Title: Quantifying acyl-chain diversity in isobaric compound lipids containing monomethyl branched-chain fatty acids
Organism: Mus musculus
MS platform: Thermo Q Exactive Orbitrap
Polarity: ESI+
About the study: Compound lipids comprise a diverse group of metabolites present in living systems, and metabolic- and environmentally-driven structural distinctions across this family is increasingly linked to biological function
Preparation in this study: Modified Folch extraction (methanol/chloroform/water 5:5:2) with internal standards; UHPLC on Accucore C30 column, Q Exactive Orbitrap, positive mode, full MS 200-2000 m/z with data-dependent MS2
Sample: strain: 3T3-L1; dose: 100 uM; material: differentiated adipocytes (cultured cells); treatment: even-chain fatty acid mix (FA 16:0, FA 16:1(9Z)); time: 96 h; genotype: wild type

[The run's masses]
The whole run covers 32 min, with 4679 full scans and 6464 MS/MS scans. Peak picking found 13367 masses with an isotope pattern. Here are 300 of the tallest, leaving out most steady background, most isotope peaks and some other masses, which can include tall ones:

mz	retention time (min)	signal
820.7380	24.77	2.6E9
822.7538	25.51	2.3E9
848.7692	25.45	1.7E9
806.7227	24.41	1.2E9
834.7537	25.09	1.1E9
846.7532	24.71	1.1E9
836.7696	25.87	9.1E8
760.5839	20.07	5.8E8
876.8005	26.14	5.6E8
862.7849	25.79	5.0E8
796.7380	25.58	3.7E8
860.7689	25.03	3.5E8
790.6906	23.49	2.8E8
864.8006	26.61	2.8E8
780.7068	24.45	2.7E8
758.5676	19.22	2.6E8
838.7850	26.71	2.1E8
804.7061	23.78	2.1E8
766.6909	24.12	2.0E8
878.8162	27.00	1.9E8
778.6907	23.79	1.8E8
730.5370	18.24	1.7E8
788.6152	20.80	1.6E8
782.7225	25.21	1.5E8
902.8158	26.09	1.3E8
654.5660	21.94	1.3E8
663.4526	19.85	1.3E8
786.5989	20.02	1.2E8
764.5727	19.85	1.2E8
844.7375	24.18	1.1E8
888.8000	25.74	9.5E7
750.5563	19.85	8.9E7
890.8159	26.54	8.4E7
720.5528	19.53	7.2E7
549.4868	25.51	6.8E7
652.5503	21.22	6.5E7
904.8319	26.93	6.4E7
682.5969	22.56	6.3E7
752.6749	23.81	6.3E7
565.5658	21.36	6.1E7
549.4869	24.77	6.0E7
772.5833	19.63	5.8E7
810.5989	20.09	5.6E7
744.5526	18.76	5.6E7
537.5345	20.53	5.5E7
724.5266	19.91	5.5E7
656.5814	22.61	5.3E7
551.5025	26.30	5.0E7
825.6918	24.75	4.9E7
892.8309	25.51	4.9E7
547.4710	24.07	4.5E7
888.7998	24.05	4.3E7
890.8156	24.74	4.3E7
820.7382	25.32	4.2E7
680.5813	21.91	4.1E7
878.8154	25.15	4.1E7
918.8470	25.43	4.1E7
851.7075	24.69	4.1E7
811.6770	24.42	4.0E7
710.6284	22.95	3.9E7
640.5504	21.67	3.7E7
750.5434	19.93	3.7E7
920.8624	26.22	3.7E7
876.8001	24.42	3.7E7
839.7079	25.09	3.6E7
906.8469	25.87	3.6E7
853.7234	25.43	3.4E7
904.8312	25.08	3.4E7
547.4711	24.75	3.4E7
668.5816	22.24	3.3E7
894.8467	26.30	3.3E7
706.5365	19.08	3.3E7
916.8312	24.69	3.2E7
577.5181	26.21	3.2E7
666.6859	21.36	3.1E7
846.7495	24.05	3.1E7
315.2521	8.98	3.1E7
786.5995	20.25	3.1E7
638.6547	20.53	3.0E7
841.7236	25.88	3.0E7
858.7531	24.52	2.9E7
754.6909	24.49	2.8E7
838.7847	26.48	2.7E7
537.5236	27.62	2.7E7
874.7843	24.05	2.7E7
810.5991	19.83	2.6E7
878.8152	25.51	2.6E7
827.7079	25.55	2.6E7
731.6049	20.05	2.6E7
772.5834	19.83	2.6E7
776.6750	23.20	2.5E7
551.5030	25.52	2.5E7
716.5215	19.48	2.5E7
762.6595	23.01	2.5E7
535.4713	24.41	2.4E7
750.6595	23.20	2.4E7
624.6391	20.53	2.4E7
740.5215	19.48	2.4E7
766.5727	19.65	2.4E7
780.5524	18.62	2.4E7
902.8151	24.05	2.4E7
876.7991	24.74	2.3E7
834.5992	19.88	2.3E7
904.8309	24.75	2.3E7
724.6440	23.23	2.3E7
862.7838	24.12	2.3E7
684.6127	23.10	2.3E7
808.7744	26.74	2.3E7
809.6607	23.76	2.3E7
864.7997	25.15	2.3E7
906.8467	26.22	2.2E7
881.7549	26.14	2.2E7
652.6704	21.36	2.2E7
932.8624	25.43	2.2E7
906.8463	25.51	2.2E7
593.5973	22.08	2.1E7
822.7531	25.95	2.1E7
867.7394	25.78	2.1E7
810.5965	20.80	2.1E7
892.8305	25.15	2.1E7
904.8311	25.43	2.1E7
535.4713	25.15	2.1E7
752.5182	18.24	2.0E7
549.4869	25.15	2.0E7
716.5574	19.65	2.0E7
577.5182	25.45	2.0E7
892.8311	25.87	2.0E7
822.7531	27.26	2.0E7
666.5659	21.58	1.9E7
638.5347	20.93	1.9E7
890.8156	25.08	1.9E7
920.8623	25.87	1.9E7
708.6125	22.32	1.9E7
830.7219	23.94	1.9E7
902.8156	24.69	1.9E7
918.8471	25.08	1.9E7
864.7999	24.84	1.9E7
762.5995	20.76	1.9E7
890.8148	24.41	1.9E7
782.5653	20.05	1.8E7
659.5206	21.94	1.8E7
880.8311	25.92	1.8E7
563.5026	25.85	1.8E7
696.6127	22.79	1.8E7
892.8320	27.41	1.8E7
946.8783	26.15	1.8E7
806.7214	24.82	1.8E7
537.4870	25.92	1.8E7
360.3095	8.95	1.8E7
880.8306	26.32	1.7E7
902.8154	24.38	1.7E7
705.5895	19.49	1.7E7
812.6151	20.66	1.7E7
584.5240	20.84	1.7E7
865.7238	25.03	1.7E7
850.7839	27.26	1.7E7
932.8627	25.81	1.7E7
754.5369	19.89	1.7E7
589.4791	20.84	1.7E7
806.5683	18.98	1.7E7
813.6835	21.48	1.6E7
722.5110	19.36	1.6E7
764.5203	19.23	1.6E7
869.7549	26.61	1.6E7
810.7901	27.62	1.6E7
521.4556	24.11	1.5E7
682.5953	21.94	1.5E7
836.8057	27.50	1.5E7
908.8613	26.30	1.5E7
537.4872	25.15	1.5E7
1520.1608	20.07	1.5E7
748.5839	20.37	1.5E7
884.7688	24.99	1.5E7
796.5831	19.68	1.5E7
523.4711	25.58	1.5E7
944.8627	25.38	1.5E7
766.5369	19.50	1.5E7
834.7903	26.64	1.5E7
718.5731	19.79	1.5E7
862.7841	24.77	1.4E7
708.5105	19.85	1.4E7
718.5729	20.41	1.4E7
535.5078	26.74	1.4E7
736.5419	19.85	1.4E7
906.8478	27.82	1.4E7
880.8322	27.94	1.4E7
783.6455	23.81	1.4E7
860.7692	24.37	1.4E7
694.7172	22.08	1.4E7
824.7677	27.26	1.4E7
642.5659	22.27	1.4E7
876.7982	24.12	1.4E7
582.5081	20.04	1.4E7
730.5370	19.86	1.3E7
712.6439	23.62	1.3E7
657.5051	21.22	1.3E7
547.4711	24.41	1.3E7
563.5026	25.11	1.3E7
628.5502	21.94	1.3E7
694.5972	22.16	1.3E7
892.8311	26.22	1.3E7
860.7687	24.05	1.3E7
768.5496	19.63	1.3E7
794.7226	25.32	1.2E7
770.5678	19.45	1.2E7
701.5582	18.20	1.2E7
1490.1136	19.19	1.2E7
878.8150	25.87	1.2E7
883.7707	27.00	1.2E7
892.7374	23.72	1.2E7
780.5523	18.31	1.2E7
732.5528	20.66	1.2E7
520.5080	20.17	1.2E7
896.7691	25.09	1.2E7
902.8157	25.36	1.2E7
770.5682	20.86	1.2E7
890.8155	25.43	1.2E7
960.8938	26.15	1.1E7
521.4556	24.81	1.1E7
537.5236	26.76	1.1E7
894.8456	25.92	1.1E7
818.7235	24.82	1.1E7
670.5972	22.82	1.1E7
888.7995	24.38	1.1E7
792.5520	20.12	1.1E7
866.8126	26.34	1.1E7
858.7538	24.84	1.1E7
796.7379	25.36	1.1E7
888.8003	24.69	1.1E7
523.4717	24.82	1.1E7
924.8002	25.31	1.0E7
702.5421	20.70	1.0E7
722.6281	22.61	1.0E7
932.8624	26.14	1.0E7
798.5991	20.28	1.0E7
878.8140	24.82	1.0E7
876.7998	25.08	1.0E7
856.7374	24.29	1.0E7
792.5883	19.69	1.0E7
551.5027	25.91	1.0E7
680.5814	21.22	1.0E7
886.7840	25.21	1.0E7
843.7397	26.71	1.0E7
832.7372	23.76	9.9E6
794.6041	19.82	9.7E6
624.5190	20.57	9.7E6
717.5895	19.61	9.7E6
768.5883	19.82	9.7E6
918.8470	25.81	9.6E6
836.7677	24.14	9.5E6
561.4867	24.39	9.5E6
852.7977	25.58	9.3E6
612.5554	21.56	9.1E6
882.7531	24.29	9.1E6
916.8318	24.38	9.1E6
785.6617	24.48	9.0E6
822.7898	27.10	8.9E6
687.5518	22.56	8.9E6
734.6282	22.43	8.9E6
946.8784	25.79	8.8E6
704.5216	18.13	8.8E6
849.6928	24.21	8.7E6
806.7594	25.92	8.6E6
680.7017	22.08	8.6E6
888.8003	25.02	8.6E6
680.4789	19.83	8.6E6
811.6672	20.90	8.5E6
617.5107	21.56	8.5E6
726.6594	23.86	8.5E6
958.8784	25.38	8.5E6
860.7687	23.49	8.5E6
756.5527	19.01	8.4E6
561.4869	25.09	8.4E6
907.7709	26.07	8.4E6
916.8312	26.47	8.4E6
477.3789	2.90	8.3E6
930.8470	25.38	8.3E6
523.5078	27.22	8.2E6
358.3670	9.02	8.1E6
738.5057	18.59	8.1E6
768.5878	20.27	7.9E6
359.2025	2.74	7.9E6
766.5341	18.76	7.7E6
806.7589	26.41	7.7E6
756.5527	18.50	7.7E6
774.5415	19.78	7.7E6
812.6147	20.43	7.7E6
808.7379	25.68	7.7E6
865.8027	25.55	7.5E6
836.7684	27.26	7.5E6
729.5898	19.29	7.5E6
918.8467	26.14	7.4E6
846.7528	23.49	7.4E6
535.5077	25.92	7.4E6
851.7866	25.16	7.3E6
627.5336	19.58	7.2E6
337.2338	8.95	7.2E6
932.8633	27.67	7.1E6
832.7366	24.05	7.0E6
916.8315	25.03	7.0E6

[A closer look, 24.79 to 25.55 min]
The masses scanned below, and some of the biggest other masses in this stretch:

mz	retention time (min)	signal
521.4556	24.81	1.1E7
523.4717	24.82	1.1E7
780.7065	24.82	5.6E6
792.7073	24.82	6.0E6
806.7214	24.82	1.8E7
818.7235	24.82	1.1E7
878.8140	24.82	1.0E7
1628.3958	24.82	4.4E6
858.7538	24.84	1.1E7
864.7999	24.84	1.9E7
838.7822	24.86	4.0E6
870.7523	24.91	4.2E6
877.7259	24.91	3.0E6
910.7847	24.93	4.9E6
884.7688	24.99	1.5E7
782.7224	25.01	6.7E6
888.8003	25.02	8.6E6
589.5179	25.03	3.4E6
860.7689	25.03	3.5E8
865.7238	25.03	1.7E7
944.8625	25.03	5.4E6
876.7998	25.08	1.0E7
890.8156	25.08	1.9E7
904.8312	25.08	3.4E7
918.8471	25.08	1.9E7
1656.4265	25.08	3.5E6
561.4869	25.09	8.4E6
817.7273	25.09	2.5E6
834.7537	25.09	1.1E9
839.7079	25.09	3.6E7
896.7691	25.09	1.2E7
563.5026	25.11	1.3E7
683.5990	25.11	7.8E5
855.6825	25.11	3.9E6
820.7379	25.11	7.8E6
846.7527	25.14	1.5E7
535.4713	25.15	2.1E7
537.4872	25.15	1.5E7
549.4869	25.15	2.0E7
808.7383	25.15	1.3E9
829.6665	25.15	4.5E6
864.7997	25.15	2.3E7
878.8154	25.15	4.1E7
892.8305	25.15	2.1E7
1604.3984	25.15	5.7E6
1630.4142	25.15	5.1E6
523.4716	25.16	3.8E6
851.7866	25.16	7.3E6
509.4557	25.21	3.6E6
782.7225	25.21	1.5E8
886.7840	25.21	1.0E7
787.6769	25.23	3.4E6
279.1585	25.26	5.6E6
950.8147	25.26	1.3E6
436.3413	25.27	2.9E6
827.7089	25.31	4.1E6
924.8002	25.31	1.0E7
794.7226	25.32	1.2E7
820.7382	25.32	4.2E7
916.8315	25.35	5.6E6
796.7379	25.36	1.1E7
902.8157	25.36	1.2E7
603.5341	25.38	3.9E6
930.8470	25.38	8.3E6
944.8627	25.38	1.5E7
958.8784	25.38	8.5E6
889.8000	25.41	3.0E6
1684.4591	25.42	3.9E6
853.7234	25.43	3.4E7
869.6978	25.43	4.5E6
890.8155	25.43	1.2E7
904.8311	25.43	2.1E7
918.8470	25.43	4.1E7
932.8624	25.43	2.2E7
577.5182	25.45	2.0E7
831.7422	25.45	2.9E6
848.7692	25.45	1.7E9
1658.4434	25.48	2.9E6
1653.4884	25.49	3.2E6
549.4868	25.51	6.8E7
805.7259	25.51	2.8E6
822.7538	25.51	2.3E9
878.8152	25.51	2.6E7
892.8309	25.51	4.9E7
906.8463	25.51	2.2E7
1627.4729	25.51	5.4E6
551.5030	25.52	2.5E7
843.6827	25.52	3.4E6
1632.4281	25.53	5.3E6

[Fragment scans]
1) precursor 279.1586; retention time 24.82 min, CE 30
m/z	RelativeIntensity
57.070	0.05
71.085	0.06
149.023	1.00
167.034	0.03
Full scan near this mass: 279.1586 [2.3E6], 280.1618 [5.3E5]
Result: [M+H]+ of C16H22O4; best candidate, uncertain: MEHP, CCCCC(CC)COC(=O)c1ccccc1C(=O)O. Class: Benzene and substituted derivatives.
Possible structures for C16H22O4 [M+H]+ (probability):
  MEHP, CCCCC(CC)COC(=O)c1ccccc1C(=O)O, p=66%
  Octyl hydrogen phthalate, CCCCCCCCOC(=O)c1ccccc1C(=O)O, p=4%
  none of these, p=30%
Annotated peaks:
  57.070 = C4H9+
  71.085 = C5H11+
  149.023 = C8H5O3+ (C8H18O lost)

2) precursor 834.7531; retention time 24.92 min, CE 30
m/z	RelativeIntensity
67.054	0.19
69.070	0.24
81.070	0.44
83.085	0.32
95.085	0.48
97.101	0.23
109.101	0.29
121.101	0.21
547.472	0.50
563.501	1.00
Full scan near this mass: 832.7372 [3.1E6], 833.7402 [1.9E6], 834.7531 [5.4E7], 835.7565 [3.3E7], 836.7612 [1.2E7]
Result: [M+NH4]+ of TG 49:2, C52H96O6 (rule-based lipid annotation).
Annotated peaks:
  67.054 = C5H7+
  69.070 = C5H9+
  81.070 = C6H9+
  83.085 = C6H11+
  95.085 = C7H11+
  97.101 = C7H13+
  109.101 = C8H13+
  121.101 = C9H13+
  547.472 = C35H63O4+
  563.501 = C36H67O4+

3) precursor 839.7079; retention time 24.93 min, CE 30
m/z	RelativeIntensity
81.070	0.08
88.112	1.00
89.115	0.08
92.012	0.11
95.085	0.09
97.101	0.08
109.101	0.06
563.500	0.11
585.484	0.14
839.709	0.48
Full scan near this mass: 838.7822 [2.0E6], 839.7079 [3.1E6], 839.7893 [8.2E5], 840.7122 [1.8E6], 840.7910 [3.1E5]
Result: Appears at about the same time as scan 2, and together they fit one molecule, C52H96O6, as [M+NH4]+ there and [M+Na]+ here. So this ion is probably C52H96NaO6+.

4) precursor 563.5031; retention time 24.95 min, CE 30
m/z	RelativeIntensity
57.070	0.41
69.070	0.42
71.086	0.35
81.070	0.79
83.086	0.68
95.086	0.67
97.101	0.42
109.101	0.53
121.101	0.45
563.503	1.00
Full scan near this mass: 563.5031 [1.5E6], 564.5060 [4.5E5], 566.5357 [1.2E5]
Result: Comes out with scan 2, whose fragments include this mass, so it may be a piece broken off in the ion source. Without that clue: Tentative composition C36H67O4+.
Annotated peaks:
  57.070 = C4H9+
  69.070 = C5H9+
  71.086 = C5H11+
  81.070 = C6H9+
  83.086 = C6H11+
  95.086 = C7H11+
  97.101 = C7H13+
  109.101 = C8H13+
  121.101 = C9H13+
  563.503 = C36H67O4+ precursor

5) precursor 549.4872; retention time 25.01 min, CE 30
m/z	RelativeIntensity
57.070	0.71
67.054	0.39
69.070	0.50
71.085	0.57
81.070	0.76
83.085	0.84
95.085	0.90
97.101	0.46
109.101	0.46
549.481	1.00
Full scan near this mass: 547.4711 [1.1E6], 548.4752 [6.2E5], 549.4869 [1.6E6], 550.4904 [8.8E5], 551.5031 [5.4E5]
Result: By mass alone: 109.101 C8H13+, 97.101 C7H13+, 95.085 C7H11+, 83.085 C6H11+, 81.070 C6H9+, 71.085 C5H11+, 69.070 C5H9+, 67.054 C5H7+, 57.070 C4H9+.

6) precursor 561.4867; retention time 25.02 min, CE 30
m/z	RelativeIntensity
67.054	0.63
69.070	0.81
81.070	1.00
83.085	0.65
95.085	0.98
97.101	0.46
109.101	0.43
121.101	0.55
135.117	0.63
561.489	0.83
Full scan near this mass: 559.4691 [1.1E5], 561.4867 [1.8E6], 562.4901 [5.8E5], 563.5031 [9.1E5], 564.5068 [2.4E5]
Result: Composition C36H65O4+; not identified further.
Annotated peaks:
  67.054 = C5H7+
  69.070 = C5H9+
  81.070 = C6H9+
  83.085 = C6H11+
  95.085 = C7H11+
  97.101 = C7H13+
  109.101 = C8H13+
  121.101 = C9H13+
  135.117 = C10H15+
  561.489 = C36H65O4+ precursor

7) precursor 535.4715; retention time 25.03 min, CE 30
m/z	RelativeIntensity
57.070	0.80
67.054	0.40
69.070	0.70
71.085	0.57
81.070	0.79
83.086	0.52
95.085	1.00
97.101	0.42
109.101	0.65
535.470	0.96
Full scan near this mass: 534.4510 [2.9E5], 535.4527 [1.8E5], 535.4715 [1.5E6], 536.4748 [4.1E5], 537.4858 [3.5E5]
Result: Likely formula C34H64O5 ([M+H-H2O]+, ion C34H63O4+). Class: Glycerolipids.
Annotated peaks:
  57.070 = C4H9+
  67.054 = C5H7+
  69.070 = C5H9+
  71.085 = C5H11+
  81.070 = C6H9+
  83.086 = C6H11+
  95.085 = C7H11+
  97.101 = C7H13+
  109.101 = C8H13+
  535.470 = C34H63O4+ precursor

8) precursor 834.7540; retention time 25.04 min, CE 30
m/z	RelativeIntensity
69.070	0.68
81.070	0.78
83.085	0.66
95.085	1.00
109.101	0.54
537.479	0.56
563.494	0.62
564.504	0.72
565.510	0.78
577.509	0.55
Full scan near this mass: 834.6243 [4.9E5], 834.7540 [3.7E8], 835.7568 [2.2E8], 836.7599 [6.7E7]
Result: Tentative composition C52H100NO6+.
Annotated peaks:
  69.070 = C5H9+
  81.070 = C6H9+
  83.085 = C6H11+
  95.085 = C7H11+
  109.101 = C8H13+

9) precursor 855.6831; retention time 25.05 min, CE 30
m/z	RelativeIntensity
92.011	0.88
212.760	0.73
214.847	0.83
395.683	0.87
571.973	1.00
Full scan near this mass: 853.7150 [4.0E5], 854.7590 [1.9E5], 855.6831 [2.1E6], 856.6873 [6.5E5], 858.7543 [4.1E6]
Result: Appears at about the same time as scan 2, and together they fit one molecule, C52H96O6, as [M+NH4]+ there and [M+K]+ here. So this ion is probably C52H96KO6+.

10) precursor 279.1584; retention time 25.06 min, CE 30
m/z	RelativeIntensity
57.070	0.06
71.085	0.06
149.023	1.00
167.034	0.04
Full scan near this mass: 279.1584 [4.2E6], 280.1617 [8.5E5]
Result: [M+H]+ of C16H22O4; best candidate, uncertain: MEHP, CCCCC(CC)COC(=O)c1ccccc1C(=O)O. Class: Benzene and substituted derivatives.
Possible structures for C16H22O4 [M+H]+ (probability):
  MEHP, CCCCC(CC)COC(=O)c1ccccc1C(=O)O, p=66%
  Octyl hydrogen phthalate, CCCCCCCCOC(=O)c1ccccc1C(=O)O, p=4%
  none of these, p=30%
Annotated peaks:
  57.070 = C4H9+
  71.085 = C5H11+
  149.023 = C8H5O3+ (C8H18O lost)

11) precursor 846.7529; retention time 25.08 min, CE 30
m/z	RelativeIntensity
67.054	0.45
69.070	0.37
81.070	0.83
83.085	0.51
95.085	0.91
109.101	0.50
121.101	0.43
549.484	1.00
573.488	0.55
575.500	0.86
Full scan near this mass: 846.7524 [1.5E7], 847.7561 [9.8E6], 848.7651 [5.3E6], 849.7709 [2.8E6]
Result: triacylglycerol; TG 50:3; C53H96O6; [M+NH4]+. Only the total of carbons and double bonds is known.
Annotated peaks:
  67.054 = C5H7+
  69.070 = C5H9+
  81.070 = C6H9+
  83.085 = C6H11+
  95.085 = C7H11+
  109.101 = C8H13+
  121.101 = C9H13+
  575.500 = C37H67O4+

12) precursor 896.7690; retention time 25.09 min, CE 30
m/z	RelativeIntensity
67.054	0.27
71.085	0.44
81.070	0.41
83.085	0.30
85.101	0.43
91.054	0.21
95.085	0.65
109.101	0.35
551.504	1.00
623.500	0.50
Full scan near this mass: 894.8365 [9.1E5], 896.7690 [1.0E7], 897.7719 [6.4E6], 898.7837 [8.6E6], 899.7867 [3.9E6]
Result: [M+NH4]+ of TG 54:6, C57H98O6 (rule-based lipid annotation).
Annotated peaks:
  67.054 = C5H7+
  71.085 = C5H11+
  81.070 = C6H9+
  83.085 = C6H11+
  85.101 = C6H13+
  91.054 = C7H7+
  95.085 = C7H11+
  109.101 = C8H13+
  551.504 = C35H67O4+
  623.500 = C41H67O4+

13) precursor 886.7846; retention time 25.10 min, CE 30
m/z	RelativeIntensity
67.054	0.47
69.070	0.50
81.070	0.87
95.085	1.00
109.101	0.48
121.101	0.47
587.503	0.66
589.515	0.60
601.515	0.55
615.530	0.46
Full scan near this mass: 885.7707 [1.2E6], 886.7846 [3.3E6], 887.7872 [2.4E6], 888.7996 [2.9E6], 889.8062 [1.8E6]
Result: Tentative composition C56H104NO6+.
Annotated peaks:
  67.054 = C5H7+
  69.070 = C5H9+
  81.070 = C6H9+
  95.085 = C7H11+
  109.101 = C8H13+
  121.101 = C9H13+
  587.503 = C38H67O4+

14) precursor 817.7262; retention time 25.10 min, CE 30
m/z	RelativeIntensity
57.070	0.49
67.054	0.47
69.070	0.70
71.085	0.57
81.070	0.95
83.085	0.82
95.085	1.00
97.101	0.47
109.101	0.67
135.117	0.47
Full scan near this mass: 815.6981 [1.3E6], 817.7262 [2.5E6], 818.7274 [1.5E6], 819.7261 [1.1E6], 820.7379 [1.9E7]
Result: Elutes with scan 2, and together they fit one molecule, C52H96O6, as [M+NH4]+ there and [M+H]+ here. The ion is then C52H97O6+.
Annotated peaks:
  57.070 = C4H9+
  67.054 = C5H7+
  69.070 = C5H9+
  71.085 = C5H11+
  81.070 = C6H9+
  83.085 = C6H11+
  95.085 = C7H11+
  97.101 = C7H13+
  109.101 = C8H13+
  135.117 = C10H15+

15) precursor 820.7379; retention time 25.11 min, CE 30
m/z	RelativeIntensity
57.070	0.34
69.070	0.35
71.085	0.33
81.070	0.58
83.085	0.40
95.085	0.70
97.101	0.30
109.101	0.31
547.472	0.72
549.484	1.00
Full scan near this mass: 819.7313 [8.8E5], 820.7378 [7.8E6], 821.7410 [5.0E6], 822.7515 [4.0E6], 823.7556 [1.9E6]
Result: triacylglycerol; TG 48:2; C51H94O6; [M+NH4]+. Only the total of carbons and double bonds is known.
Annotated peaks:
  57.070 = C4H9+
  69.070 = C5H9+
  71.085 = C5H11+
  81.070 = C6H9+
  83.085 = C6H11+
  95.085 = C7H11+
  97.101 = C7H13+
  109.101 = C8H13+
  547.472 = C35H63O4+

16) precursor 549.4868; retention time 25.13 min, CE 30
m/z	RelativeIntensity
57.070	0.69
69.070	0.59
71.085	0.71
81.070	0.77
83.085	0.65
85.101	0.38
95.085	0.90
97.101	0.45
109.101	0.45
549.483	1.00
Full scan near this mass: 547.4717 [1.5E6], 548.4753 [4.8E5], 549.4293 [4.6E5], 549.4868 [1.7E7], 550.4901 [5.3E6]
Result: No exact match. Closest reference: DG 34:1 ([M+H-H2O]+ 577.5190), shifted by -28.0313 (-C2H4). Ion formula C35H65O4+.
Annotated peaks:
  57.070 = C4H9+
  69.070 = C5H9+
  71.085 = C5H11+
  81.070 = C6H9+
  83.085 = C6H11+
  85.101 = C6H13+
  95.085 = C7H11+
  97.101 = C7H13+
  109.101 = C8H13+
  549.483 = C35H65O4+ precursor

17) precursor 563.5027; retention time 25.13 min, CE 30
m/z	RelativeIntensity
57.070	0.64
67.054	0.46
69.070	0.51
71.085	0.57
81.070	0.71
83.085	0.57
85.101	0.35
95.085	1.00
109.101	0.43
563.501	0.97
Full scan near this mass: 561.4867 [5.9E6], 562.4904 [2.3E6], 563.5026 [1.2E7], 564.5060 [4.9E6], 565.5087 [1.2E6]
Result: This mass peaks at the same time as that of scan 2, which has this ion among its fragments, so it may be a piece formed before the scan. From this scan alone: Composition C36H67O4+; not identified further. Class: Glycerolipids.
Annotated peaks:
  57.070 = C4H9+
  67.054 = C5H7+
  69.070 = C5H9+
  71.085 = C5H11+
  81.070 = C6H9+
  83.085 = C6H11+
  85.101 = C6H13+
  95.085 = C7H11+
  109.101 = C8H13+
  563.501 = C36H67O4+ precursor

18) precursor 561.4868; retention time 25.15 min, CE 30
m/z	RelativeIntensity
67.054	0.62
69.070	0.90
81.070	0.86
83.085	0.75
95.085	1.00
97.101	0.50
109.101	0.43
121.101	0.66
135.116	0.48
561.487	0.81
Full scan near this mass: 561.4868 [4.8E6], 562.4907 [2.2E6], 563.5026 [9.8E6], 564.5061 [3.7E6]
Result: Composition C36H65O4+; not identified further.
Annotated peaks:
  67.054 = C5H7+
  69.070 = C5H9+
  81.070 = C6H9+
  83.085 = C6H11+
  95.085 = C7H11+
  97.101 = C7H13+
  109.101 = C8H13+
  121.101 = C9H13+
  135.116 = C10H15+
  561.487 = C36H65O4+ precursor

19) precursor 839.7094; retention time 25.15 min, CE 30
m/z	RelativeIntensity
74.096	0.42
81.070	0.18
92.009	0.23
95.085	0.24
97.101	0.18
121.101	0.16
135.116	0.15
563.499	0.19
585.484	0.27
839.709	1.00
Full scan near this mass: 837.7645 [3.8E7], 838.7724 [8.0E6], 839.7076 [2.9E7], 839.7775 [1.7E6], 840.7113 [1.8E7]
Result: This mass peaks at the same time as that of scan 2, and the two masses fit one molecule, C52H96O6, as [M+NH4]+ there and [M+Na]+ here. So this ion is probably C52H96NaO6+.
Annotated peaks:
  81.070 = C6H9+
  95.085 = C7H11+
  97.101 = C7H13+
  121.101 = C9H13+
  135.116 = C10H15+
  563.499 = C34H68NaO4+
  585.484 = C36H66NaO4+
  839.709 = C52H96NaO6+ precursor

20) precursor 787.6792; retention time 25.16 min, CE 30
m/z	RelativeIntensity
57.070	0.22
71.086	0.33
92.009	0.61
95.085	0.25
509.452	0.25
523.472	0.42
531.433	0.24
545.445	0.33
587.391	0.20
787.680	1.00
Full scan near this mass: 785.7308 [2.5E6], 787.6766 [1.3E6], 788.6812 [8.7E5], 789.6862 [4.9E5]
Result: Tentative composition C48H92NaO6+.
Annotated peaks:
  57.070 = C4H9+
  71.086 = C5H11+
  95.085 = C7H11+
  509.452 = C30H62NaO4+
  523.472 = C33H63O4+
  787.680 = C48H92NaO6+ precursor

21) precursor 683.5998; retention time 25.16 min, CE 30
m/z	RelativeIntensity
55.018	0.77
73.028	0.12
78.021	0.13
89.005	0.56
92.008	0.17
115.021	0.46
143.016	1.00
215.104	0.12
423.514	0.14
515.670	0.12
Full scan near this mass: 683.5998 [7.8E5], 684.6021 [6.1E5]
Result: By mass alone: 73.028 C3H5O2+, 55.018 C3H3O+. Formula candidates: C42H83O4S+, score 0.08.

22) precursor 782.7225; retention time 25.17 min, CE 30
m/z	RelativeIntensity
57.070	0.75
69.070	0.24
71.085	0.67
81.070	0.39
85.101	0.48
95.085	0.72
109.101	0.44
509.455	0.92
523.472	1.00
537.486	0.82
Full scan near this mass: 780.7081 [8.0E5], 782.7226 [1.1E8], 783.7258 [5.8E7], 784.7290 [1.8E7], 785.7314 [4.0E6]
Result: Lipid: TG 45:0 (C48H92O6, [M+NH4]+).
Annotated peaks:
  57.070 = C4H9+
  69.070 = C5H9+
  71.085 = C5H11+
  81.070 = C6H9+
  85.101 = C6H13+
  95.085 = C7H11+
  109.101 = C8H13+
  509.455 = C32H61O4+
  523.472 = C33H63O4+
  537.486 = C34H65O4+

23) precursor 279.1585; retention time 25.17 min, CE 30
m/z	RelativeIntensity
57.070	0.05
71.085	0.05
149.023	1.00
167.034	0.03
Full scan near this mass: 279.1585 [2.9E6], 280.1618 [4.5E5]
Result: [M+H]+ of C16H22O4; best candidate, uncertain: MEHP, CCCCC(CC)COC(=O)c1ccccc1C(=O)O. Class: Benzene and substituted derivatives.
Possible structures for C16H22O4 [M+H]+ (probability):
  MEHP, CCCCC(CC)COC(=O)c1ccccc1C(=O)O, p=66%
  Octyl hydrogen phthalate, CCCCCCCCOC(=O)c1ccccc1C(=O)O, p=4%
  none of these, p=30%
Annotated peaks:
  57.070 = C4H9+
  71.085 = C5H11+
  149.023 = C8H5O3+ (C8H18O lost)

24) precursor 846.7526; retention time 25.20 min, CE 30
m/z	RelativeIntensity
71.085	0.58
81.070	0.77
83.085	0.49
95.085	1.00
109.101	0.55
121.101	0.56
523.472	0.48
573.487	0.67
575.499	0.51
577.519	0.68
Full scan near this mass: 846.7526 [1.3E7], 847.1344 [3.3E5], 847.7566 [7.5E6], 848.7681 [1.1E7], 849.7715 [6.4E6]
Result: Lipid: TG 50:3 (C53H96O6, [M+NH4]+).
Annotated peaks:
  71.085 = C5H11+
  81.070 = C6H9+
  83.085 = C6H11+
  95.085 = C7H11+
  109.101 = C8H13+
  121.101 = C9H13+
  523.472 = C33H63O4+
  573.487 = C37H65O4+
  577.519 = C37H69O4+

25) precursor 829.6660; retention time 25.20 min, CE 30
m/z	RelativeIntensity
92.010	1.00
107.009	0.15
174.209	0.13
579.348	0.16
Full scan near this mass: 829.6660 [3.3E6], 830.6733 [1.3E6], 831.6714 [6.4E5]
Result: Tentative composition C50H94KO6+.

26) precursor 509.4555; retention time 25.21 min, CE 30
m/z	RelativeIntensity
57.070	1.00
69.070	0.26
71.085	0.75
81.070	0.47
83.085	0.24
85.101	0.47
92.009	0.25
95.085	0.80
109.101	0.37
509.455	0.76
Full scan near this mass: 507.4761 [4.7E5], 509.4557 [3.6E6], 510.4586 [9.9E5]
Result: Comes out with scan 22, which has this ion among its fragments, so it may be a piece formed before the scan. Going by this scan only: Composition C32H61O4+; not identified further. Class: Glycerolipids.
Annotated peaks:
  57.070 = C4H9+
  69.070 = C5H9+
  71.085 = C5H11+
  81.070 = C6H9+
  83.085 = C6H11+
  85.101 = C6H13+
  95.085 = C7H11+
  109.101 = C8H13+
  509.455 = C32H61O4+ precursor

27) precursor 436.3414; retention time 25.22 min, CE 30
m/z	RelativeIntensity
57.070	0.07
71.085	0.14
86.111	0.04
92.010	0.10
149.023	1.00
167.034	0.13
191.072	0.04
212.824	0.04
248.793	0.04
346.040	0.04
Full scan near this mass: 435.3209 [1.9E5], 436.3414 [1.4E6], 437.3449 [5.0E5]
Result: Likely formula C26H42O4 ([M+NH4]+, ion C26H46NO4+). Class: Benzene and substituted derivatives.
Possible structures for C26H42O4 [M+NH4]+ (probability):
  Dinonyl phthalate, CCCCCCCCCOC(=O)c1ccccc1C(=O)OCCCCCCCCC, p=11%
  Octyl decyl phthalate, CCCCCCCCCCOC(=O)c1ccccc1C(=O)OCCCCCCCC, p=5%
  1-O-heptyl 2-O-undecyl benzene-1,2-dicarboxylate, CCCCCCCCCCCOC(=O)c1ccccc1C(=O)OCCCCCCC, p=4%
  bis(2-ethylheptyl) benzene-1,2-dicarboxylate, CCCCCC(CC)COC(=O)c1ccccc1C(=O)OCC(CC)CCCCC, p=3%
  none of these, p=77%
Annotated peaks:
  57.070 = C4H9+
  71.085 = C5H11+
  149.023 = C8H5O3+
  167.034 = C8H7O4+

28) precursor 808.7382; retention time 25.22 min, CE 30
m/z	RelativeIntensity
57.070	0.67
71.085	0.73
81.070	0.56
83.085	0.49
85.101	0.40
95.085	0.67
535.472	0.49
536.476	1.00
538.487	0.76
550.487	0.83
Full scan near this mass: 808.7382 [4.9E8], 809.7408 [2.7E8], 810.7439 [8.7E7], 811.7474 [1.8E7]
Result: Elutes with scan 25, and the two masses fit one molecule, C50H94O6, as [M+K]+ there and [M+NH4]+ here. So this ion is probably C50H98NO6+.
Annotated peaks:
  57.070 = C4H9+
  71.085 = C5H11+
  81.070 = C6H9+
  83.085 = C6H11+
  85.101 = C6H13+
  95.085 = C7H11+
  535.472 = C34H63O4+

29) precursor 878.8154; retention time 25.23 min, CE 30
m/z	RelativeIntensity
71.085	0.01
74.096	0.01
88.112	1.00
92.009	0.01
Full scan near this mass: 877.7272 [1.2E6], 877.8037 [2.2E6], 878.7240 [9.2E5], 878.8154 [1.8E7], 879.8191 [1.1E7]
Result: Tentative composition C55H108NO6+. This scan alone may not settle the call.

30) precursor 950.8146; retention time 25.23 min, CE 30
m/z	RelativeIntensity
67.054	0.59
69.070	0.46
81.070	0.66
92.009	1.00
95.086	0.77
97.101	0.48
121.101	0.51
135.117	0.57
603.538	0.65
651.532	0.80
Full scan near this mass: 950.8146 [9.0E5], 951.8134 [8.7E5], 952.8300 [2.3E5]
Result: Composition C61H108NO6+; not identified further. Class: Glycerolipids.
Annotated peaks:
  67.054 = C5H7+
  69.070 = C5H9+
  81.070 = C6H9+
  95.086 = C7H11+
  97.101 = C7H13+
  121.101 = C9H13+
  135.117 = C10H15+
  603.538 = C42H69NO+•
  651.532 = C43H71O4+

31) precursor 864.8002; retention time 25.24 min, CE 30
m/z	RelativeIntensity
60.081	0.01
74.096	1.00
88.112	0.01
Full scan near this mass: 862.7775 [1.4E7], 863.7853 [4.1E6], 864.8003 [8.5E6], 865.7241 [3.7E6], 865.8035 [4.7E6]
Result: Tentative composition C54H106NO6+.

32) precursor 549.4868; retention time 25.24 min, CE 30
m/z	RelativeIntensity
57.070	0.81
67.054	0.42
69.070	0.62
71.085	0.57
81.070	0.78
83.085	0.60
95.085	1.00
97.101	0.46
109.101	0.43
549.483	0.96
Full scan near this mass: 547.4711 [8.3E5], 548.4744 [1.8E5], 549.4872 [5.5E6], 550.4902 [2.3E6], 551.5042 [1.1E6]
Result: Composition C35H65O4+; not identified further. Class: Glycerolipids.
Annotated peaks:
  57.070 = C4H9+
  67.054 = C5H7+
  69.070 = C5H9+
  71.085 = C5H11+
  81.070 = C6H9+
  83.085 = C6H11+
  95.085 = C7H11+
  97.101 = C7H13+
  109.101 = C8H13+
  549.483 = C35H65O4+ precursor

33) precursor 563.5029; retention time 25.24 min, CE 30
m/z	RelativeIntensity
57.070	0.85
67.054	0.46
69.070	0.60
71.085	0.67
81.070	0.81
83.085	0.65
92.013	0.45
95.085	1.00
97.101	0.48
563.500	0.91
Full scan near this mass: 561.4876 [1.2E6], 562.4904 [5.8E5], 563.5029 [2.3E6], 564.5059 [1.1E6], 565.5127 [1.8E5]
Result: This mass peaks at the same time as that of scan 2, which has this ion among its fragments, so it may be a piece formed before the scan. Going by this scan only: Composition C36H67O4+; not identified further. Class: Glycerolipids.
Annotated peaks:
  57.070 = C4H9+
  67.054 = C5H7+
  69.070 = C5H9+
  71.085 = C5H11+
  81.070 = C6H9+
  83.085 = C6H11+
  95.085 = C7H11+
  97.101 = C7H13+
  563.500 = C36H67O4+ precursor

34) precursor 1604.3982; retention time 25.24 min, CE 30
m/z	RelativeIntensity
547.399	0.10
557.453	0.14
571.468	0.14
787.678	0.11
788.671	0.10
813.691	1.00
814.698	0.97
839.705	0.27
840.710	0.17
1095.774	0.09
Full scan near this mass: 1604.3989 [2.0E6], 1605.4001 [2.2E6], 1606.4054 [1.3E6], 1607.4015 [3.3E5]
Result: Appears at about the same time as scan 25, and the two masses fit one molecule, C50H94O6, as [M+K]+ there and [2M+Na]+ here. So this ion is probably C100H188NaO12+.

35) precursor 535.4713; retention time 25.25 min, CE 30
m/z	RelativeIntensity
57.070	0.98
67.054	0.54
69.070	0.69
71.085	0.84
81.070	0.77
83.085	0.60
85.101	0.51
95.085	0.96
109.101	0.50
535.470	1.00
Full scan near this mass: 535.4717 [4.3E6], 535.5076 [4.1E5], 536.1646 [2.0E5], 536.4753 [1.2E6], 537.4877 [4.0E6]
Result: Likely formula C34H64O5 ([M+H-H2O]+, ion C34H63O4+). Class: Glycerolipids.
Annotated peaks:
  57.070 = C4H9+
  67.054 = C5H7+
  69.070 = C5H9+
  71.085 = C5H11+
  81.070 = C6H9+
  83.085 = C6H11+
  85.101 = C6H13+
  95.085 = C7H11+
  109.101 = C8H13+
  535.470 = C34H63O4+ precursor

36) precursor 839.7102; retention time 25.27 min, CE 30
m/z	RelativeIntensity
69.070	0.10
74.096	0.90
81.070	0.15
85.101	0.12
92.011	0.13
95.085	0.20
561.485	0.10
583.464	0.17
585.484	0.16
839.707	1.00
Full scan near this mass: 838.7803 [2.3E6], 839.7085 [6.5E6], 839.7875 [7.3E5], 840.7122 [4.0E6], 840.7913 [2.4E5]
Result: This mass peaks at the same time as that of scan 2, and together they fit one molecule, C52H96O6, as [M+NH4]+ there and [M+Na]+ here. That would make the ion C52H96NaO6+.
Annotated peaks:
  69.070 = C5H9+
  81.070 = C6H9+
  85.101 = C6H13+
  95.085 = C7H11+
  585.484 = C36H66NaO4+
  839.707 = C52H96NaO6+ precursor

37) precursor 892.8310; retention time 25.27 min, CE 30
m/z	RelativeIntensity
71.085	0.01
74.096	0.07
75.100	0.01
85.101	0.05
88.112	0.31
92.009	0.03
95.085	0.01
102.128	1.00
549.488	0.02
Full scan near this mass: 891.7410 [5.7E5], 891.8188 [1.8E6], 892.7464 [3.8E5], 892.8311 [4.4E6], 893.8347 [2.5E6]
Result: Tentative composition C56H110NO6+.
Annotated peaks:
  85.101 = C6H13+

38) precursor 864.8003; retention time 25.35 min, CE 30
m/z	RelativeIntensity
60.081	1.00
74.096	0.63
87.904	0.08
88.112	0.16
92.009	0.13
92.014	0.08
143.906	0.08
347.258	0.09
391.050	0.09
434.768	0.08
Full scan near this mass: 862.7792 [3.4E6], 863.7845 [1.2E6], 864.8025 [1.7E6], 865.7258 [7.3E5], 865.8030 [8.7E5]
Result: Tentative composition C54H106NO6+.
Annotated peaks:
  347.258 = C22H35O3+

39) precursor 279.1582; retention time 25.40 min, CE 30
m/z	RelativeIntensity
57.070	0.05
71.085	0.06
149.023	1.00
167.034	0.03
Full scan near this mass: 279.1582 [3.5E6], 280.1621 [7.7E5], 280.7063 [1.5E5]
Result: [M+H]+ of C16H22O4; best candidate, uncertain: MEHP, CCCCC(CC)COC(=O)c1ccccc1C(=O)O. Class: Benzene and substituted derivatives.
Possible structures for C16H22O4 [M+H]+ (probability):
  MEHP, CCCCC(CC)COC(=O)c1ccccc1C(=O)O, p=66%
  Octyl hydrogen phthalate, CCCCCCCCOC(=O)c1ccccc1C(=O)O, p=4%
  none of these, p=30%
Annotated peaks:
  57.070 = C4H9+
  71.085 = C5H11+
  149.023 = C8H5O3+ (C8H18O lost)

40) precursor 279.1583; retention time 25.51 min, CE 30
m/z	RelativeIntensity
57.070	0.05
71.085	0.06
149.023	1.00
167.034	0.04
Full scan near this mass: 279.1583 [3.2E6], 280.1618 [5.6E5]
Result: [M+H]+ of C16H22O4; best candidate, uncertain: MEHP, CCCCC(CC)COC(=O)c1ccccc1C(=O)O. Class: Benzene and substituted derivatives.
Possible structures for C16H22O4 [M+H]+ (probability):
  MEHP, CCCCC(CC)COC(=O)c1ccccc1C(=O)O, p=67%
  Octyl hydrogen phthalate, CCCCCCCCOC(=O)c1ccccc1C(=O)O, p=4%
  none of these, p=29%
Annotated peaks:
  57.070 = C4H9+
  71.085 = C5H11+
  149.023 = C8H5O3+ (C8H18O lost)
  167.034 = C8H7O4+ (C8H16 lost)

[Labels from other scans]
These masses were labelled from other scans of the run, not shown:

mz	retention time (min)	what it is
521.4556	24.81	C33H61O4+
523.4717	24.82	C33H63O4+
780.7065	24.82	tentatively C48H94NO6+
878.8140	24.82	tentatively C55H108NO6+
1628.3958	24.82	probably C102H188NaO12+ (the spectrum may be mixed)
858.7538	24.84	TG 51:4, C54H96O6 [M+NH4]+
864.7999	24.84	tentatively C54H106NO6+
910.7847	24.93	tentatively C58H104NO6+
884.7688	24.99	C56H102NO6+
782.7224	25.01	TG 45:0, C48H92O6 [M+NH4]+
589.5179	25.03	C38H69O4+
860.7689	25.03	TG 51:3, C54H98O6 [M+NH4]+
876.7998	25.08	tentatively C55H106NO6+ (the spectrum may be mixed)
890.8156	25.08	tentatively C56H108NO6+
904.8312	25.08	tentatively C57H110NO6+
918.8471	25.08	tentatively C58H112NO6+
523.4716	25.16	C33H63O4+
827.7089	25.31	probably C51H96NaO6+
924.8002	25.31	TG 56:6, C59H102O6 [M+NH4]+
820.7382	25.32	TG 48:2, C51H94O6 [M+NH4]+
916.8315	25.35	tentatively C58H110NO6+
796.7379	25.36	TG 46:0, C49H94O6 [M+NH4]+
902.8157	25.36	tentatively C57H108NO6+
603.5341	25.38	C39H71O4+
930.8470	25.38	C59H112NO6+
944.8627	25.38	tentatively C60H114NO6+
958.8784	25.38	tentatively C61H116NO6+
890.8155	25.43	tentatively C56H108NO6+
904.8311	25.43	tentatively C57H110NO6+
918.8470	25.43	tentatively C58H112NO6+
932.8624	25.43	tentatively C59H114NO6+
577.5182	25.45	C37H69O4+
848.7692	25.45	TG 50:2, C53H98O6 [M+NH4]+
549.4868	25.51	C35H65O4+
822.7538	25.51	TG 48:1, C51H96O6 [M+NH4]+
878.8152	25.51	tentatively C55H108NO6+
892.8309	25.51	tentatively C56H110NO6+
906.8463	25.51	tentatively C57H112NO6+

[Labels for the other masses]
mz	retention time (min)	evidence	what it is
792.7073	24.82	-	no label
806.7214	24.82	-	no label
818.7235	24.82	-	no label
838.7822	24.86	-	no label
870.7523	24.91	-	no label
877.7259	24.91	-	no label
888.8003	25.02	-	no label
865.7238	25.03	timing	probably [M+Na]+ of the molecule that gives 860.7689 (TG 51:3)
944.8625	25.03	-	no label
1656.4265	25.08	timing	probably [2M+Na]+ of the molecule that gives 834.7537 (TG 49:2)
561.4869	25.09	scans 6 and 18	C36H65O4+
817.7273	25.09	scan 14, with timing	probably [M+H]+ of the molecule that gives 834.7537 (TG 49:2)
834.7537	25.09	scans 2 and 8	TG 49:2, C52H96O6 [M+NH4]+
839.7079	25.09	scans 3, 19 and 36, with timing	probably [M+Na]+ of the molecule that gives 834.7537 (TG 49:2)
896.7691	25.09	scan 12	TG 54:6, C57H98O6 [M+NH4]+
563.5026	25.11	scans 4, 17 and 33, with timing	C36H67O4+, probably an in-source fragment of the molecule that gives 834.7537 (TG 49:2)
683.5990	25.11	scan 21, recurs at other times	no label (perhaps background, or a peak's tail)
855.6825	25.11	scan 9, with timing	probably [M+K]+ of the molecule that gives 834.7537 (TG 49:2)
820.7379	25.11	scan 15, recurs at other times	TG 48:2, C51H94O6 [M+NH4]+ (perhaps background, or a peak's tail)
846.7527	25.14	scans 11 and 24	TG 50:3, C53H96O6 [M+NH4]+
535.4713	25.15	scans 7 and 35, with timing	C34H63O4+, probably an in-source fragment of the molecule that gives 808.7383 (tentatively C50H94O6)
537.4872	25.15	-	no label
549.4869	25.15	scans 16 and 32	C35H65O4+
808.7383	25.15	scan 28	tentatively C50H98NO6+, which with 829.6665, 1604.3984 and 535.4713 fits [M+NH4]+ of C50H94O6
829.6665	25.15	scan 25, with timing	probably [M+K]+ of the molecule that gives 808.7383 (tentatively C50H94O6)
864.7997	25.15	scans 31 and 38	tentatively C54H106NO6+
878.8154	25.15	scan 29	tentatively C55H108NO6+
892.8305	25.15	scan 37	tentatively C56H110NO6+
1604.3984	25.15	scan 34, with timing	probably [2M+Na]+ of the molecule that gives 808.7383 (tentatively C50H94O6)
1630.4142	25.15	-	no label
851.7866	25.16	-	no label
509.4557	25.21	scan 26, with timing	C32H61O4+, probably an in-source fragment of the molecule that gives 782.7225 (TG 45:0)
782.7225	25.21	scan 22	TG 45:0, C48H92O6 [M+NH4]+
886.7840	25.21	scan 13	tentatively C56H104NO6+
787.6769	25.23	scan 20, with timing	probably [M+Na]+ of the molecule that gives 782.7225 (TG 45:0)
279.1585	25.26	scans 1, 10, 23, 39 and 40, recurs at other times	tentatively MEHP, C16H22O4 [M+H]+, usually a lab contaminant (perhaps background, or a peak's tail)
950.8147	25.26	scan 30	C61H108NO6+
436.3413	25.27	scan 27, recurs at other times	probably C26H42O4 [M+NH4]+ (perhaps background, or a peak's tail)
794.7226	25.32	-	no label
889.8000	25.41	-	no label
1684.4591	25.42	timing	probably [2M+Na]+ of the molecule that gives 848.7692 (TG 50:2)
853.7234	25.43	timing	probably [M+Na]+ of the molecule that gives 848.7692 (TG 50:2)
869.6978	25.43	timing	probably [M+K]+ of the molecule that gives 848.7692 (TG 50:2)
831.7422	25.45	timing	probably [M+H]+ of the molecule that gives 848.7692 (TG 50:2)
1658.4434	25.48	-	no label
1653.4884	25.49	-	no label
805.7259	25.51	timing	probably [M+H]+ of the molecule that gives 822.7538 (TG 48:1)
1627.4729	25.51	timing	probably [2M+NH4]+ of the molecule that gives 822.7538 (TG 48:1)
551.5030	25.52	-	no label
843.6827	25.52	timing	probably [M+K]+ of the molecule that gives 822.7538 (TG 48:1)
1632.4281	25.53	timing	probably [2M+Na]+ of the molecule that gives 822.7538 (TG 48:1)

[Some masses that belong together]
- At 25.03 min, 2 masses probably come from one molecule, TG 51:3 (C54H98O6): 860.7689 [M+NH4]+ and 865.7238 [M+Na]+.
- At 25.09 min, 6 masses probably come from one molecule, TG 49:2 (C52H96O6): 834.7537 [M+NH4]+, 817.7273 [M+H]+, 839.7079 [M+Na]+, 855.6825 [M+K]+, 1656.4265 [2M+Na]+ and 563.5026 fragment.
- At 25.15 min, 4 masses probably come from one molecule, C50H94O6: 808.7383 [M+NH4]+, 829.6665 [M+K]+, 1604.3984 [2M+Na]+ and 535.4713 fragment.
- At 25.21 min, 3 masses probably come from one molecule, TG 45:0 (C48H92O6): 782.7225 [M+NH4]+, 787.6769 [M+Na]+ and 509.4557 fragment.
- At 25.45 min, 5 masses probably come from one molecule, TG 50:2 (C53H98O6): 848.7692 [M+NH4]+, 831.7422 [M+H]+, 853.7234 [M+Na]+, 869.6978 [M+K]+ and 1684.4591 [2M+Na]+.
- At 25.51 min, 5 masses probably come from one molecule, TG 48:1 (C51H96O6): 822.7538 [M+NH4]+, 805.7259 [M+H]+, 843.6827 [M+K]+, 1632.4281 [2M+Na]+ and 1627.4729 [2M+NH4]+.